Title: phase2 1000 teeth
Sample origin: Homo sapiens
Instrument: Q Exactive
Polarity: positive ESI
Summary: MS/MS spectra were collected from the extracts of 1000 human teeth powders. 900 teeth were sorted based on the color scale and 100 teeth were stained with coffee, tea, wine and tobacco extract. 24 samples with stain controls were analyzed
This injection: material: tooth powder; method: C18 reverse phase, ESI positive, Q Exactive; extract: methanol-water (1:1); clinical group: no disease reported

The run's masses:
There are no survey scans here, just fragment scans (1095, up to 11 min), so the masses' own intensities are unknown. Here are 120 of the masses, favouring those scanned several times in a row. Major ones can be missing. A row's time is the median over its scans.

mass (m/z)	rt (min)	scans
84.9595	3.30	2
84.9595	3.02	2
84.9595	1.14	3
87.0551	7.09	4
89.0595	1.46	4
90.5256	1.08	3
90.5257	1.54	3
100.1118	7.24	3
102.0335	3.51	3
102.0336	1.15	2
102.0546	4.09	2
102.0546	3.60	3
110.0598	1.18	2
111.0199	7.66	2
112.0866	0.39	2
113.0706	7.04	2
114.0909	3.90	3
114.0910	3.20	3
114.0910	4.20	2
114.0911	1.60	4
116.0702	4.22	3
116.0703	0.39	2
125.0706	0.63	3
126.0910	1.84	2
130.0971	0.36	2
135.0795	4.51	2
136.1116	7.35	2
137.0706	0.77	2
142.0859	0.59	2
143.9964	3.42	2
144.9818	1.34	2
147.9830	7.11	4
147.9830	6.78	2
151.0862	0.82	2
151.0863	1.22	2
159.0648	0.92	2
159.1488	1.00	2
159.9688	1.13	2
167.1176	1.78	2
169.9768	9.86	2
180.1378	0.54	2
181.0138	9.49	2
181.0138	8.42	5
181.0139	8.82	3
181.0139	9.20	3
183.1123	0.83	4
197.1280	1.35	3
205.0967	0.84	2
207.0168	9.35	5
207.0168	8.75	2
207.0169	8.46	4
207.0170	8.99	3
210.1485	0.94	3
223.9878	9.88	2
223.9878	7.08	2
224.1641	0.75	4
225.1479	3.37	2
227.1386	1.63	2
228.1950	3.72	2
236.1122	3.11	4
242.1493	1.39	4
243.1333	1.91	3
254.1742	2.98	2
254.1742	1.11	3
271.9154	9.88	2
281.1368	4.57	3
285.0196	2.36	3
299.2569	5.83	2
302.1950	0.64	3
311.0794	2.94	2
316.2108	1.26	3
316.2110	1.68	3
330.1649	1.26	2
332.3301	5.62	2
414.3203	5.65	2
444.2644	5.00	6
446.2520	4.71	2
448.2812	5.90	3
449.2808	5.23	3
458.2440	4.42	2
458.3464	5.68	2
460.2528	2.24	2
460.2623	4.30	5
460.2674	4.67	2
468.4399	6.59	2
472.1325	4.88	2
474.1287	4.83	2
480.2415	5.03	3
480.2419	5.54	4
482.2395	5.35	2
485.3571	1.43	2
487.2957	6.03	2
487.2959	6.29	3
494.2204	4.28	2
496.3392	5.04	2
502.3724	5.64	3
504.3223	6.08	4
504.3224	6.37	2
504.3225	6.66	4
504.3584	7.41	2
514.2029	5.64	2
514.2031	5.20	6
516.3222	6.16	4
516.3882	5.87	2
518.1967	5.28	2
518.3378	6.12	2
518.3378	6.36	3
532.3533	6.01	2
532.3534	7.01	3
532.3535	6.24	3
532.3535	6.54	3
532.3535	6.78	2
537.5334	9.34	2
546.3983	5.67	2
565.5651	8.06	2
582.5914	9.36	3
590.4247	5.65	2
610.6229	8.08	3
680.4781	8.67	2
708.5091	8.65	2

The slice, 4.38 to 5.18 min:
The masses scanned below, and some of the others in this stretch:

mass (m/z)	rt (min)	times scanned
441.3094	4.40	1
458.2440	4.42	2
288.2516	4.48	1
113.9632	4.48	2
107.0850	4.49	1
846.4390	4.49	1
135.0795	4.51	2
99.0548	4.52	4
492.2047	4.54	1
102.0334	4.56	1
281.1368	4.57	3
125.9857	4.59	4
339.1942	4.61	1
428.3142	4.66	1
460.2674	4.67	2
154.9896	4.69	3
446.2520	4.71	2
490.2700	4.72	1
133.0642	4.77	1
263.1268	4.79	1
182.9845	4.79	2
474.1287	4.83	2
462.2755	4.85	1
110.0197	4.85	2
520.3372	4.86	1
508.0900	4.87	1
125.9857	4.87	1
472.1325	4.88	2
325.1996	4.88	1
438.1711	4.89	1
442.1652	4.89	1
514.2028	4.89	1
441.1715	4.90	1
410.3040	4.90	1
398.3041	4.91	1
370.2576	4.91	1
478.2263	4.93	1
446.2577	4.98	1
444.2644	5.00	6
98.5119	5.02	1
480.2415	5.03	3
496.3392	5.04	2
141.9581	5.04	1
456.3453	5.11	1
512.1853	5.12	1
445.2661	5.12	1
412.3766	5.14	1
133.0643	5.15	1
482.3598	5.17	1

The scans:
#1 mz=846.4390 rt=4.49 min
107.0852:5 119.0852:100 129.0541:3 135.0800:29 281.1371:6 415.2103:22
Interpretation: Best ion formula, uncertain: C48H64NO12+. This ion alone may not settle the call. Estimated probability 0.65.
Peaks:
  415.2103: C24H31O6+
  281.1371: C15H21O5+
  135.0800: C9H11O+
  119.0852: C9H11+
  107.0852: C8H11+

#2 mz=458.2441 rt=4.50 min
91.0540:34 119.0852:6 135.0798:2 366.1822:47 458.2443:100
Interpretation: Small ions: 119.0852 C9H11+, 91.0540 C7H7+. Possible markers: 91.0540 (benzyl or tropylium). Formula candidates: C26H37NO4P+ 0.34.

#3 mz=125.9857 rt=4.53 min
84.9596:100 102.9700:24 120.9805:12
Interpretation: Likely calcium adduct ion: CaC3H4NO2+. Estimated probability 0.65.

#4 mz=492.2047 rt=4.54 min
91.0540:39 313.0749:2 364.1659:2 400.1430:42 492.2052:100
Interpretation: Small ions: 91.0540 C7H7+. Possible markers: 91.0540 (benzyl or tropylium). Formula candidates: C25H34NO7S+ 0.09.

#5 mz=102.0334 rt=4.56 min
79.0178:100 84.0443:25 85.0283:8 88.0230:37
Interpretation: No annotation.

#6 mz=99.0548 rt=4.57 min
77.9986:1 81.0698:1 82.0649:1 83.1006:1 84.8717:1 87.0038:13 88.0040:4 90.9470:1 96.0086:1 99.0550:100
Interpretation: Best ion formula, uncertain: C4H7N2O+.

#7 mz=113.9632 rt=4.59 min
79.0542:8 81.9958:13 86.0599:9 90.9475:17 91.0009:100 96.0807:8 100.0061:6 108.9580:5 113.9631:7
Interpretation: No annotation.

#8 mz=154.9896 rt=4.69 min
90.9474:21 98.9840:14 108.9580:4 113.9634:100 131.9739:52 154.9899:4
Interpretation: Likely inorganic or metal-containing ion. Estimated probability 0.80.

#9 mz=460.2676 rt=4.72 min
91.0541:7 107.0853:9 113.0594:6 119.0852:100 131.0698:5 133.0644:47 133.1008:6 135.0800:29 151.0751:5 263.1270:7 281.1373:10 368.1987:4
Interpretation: C26H38NO6+; most likely C26H34O6 as [M+NH4]+. No structure assigned. A better scan would help confirm this. Estimated probability 0.76.
Peaks:
  281.1373: C15H21O5+
  263.1270: C15H19O4+
  151.0751: C9H11O2+
  135.0800: C9H11O+
  133.1008: C10H13+
  133.0644: C9H9O+
  131.0698: C6H11O3+
  119.0852: C9H11+
  113.0594: C6H9O2+
  107.0853: C8H11+
  91.0541: C7H7+

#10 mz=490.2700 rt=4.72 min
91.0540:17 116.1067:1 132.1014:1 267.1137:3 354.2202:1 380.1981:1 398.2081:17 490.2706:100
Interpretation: Small ions: 91.0540 C7H7+. Possible markers: 91.0540 (benzyl or tropylium). Formula candidates: C27H41NO5P+ 0.36.

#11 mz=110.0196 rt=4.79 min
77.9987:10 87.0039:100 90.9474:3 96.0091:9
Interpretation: Likely inorganic or metal-containing ion. Estimated probability 0.92.

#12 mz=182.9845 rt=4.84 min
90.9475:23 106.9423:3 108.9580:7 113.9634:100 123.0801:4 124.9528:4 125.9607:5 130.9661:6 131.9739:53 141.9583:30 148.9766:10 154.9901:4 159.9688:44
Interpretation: Likely iron adduct ion: FeC5H7N2O2+. Estimated probability 0.91.

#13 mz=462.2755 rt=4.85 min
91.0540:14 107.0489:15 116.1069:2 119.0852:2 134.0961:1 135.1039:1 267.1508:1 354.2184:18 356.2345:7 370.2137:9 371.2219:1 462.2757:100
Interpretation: Small ions: 134.0961 C9H12N+, 119.0852 C9H11+, 116.1069 C6H14NO+, 91.0540 C7H7+. Possible markers: 91.0540 (benzyl or tropylium). Formula candidates: C26H41NO4P+ 0.28.

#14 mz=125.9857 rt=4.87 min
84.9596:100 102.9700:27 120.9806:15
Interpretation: Likely calcium adduct ion: CaC3H4NO2+. Estimated probability 0.65.

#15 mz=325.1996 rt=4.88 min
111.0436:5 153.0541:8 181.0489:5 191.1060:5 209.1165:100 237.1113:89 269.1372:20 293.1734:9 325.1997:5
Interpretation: C18H29O5+; most likely C18H28O5 as [M+H]+. No structure assigned. Estimated probability 0.84.
Peaks:
  325.1997: C18H29O5+ (precursor)
  293.1734: C17H25O4+ loss of CH4O
  269.1372: C14H21O5+ loss of C4H8
  237.1113: C13H17O4+ loss of C5H12O
  209.1165: C12H17O3+
  191.1060: C12H15O2+
  181.0489: C9H9O4+
  153.0541: C8H9O3+
  111.0436: C6H7O2+

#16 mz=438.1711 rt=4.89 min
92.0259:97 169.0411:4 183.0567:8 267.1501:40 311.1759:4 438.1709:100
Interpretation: No confident match or formula.

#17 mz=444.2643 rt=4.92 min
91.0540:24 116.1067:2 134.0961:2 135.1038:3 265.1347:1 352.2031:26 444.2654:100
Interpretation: Small ions: 134.0961 C9H12N+, 91.0540 C7H7+. Possible markers: 91.0540 (benzyl or tropylium). Formula candidates: C27H39ClNO2+ 0.15.

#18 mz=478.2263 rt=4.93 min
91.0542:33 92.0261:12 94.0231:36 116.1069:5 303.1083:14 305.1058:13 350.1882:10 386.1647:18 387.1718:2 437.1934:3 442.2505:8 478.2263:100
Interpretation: Mass differences fit HCl to 442.2505. Small ions: 116.1069 C6H14NO+, 91.0542 C7H7+. Possible markers: 91.0542 (benzyl or tropylium).

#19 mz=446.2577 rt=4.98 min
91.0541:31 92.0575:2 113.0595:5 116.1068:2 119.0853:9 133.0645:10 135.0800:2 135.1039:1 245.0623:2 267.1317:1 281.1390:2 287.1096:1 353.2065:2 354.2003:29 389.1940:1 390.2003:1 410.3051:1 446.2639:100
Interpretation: Small ions: 119.0853 C9H11+, 116.1068 C6H14NO+, 91.0541 C7H7+. Possible markers: 91.0541 (benzyl or tropylium).

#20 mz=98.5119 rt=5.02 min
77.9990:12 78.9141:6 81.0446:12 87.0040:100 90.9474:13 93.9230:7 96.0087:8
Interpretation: Unknown.

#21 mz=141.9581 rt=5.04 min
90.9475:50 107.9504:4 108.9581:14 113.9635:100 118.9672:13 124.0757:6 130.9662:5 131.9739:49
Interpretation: Likely inorganic or metal-containing ion. Estimated probability 0.80.

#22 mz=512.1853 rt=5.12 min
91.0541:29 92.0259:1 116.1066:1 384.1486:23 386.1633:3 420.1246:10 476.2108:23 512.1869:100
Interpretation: Mass differences fit HCl to 476.2108. Small ions: 91.0541 C7H7+. Possible markers: 91.0541 (benzyl or tropylium).

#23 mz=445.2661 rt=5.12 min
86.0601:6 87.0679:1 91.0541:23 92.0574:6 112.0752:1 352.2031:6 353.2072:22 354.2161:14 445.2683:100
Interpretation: Small ions: 91.0541 C7H7+, 86.0601 C4H8NO+. Possible markers: 91.0541 (benzyl or tropylium). Formula candidates: C25H37N2O5+ 0.08.

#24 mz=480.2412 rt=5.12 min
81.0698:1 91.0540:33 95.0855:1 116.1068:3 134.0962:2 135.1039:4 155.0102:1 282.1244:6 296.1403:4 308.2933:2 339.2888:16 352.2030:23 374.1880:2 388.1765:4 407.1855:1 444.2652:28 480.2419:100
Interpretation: Mass differences fit HCl to 444.2652. Small ions: 134.0962 C9H12N+, 91.0540 C7H7+. Possible markers: 91.0540 (benzyl or tropylium).

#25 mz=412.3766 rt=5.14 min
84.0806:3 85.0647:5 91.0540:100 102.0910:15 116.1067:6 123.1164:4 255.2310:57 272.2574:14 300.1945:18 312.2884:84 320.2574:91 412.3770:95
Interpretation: C25H50NO3+; most likely C25H49NO3 as [M+H]+. No structure assigned. A better scan would help confirm this. Estimated probability 0.76.
Structure candidates for C25H49NO3 [M+H]+, most likely first:
  CCCCCCCCCCCCCC(=O)OCCN1C(C)(C)CC(O)CC1(C)C (in silico): 0.15
  none of these: 0.85
Peaks:
  412.3770: C25H50NO3+ (precursor)
  312.2884: C19H38NO2+
  272.2574: C16H34NO2+
  255.2310: C16H31O2+
  123.1164: C9H15+
  116.1067: C6H14NO+
  102.0910: C5H12NO+
  91.0540: C7H7+
  85.0647: C5H9O+

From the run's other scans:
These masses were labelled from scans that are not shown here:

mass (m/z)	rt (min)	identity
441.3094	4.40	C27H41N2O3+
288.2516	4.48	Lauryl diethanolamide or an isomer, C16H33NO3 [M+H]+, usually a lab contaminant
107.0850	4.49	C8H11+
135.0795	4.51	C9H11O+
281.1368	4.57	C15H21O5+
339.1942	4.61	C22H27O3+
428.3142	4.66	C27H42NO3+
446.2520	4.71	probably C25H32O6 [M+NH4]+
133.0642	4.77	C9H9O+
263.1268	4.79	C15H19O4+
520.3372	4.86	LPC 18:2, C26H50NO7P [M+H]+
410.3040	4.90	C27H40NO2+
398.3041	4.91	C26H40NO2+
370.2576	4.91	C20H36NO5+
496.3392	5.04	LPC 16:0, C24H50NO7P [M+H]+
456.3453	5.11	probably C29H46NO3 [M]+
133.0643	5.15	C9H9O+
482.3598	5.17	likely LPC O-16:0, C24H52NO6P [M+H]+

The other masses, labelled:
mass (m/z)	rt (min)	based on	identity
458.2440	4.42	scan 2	unknown
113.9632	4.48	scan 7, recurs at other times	unknown (perhaps background, or a peak's tail)
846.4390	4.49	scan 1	tentatively C48H64NO12+
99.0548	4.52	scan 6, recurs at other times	tentatively C4H7N2O+ (perhaps background, or a peak's tail)
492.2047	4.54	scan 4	unknown
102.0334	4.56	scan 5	unknown
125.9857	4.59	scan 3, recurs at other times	probably a calcium adduct ion (perhaps background, or a peak's tail)
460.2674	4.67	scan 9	probably C26H34O6 [M+NH4]+
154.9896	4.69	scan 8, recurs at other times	probably an inorganic or metal-containing ion (perhaps background, or a peak's tail)
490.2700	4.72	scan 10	unknown
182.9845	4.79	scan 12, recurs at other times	probably an iron adduct ion (perhaps background, or a peak's tail)
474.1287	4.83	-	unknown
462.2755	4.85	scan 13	unknown
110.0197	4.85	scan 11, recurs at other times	probably an inorganic or metal-containing ion (perhaps background, or a peak's tail)
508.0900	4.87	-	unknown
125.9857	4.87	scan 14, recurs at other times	probably a calcium adduct ion (perhaps background, or a peak's tail)
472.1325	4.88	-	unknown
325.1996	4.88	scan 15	probably C18H28O5 [M+H]+
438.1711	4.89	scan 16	unknown
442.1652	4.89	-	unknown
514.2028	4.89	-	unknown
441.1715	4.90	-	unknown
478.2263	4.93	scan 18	unknown
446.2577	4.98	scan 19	unknown
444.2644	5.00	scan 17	unknown
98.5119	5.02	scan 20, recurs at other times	unknown (perhaps background, or a peak's tail)
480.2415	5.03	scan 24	unknown
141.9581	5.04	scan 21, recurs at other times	probably an inorganic or metal-containing ion (perhaps background, or a peak's tail)
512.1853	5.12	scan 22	unknown
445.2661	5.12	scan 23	unknown
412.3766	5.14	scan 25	probably C25H49NO3 [M+H]+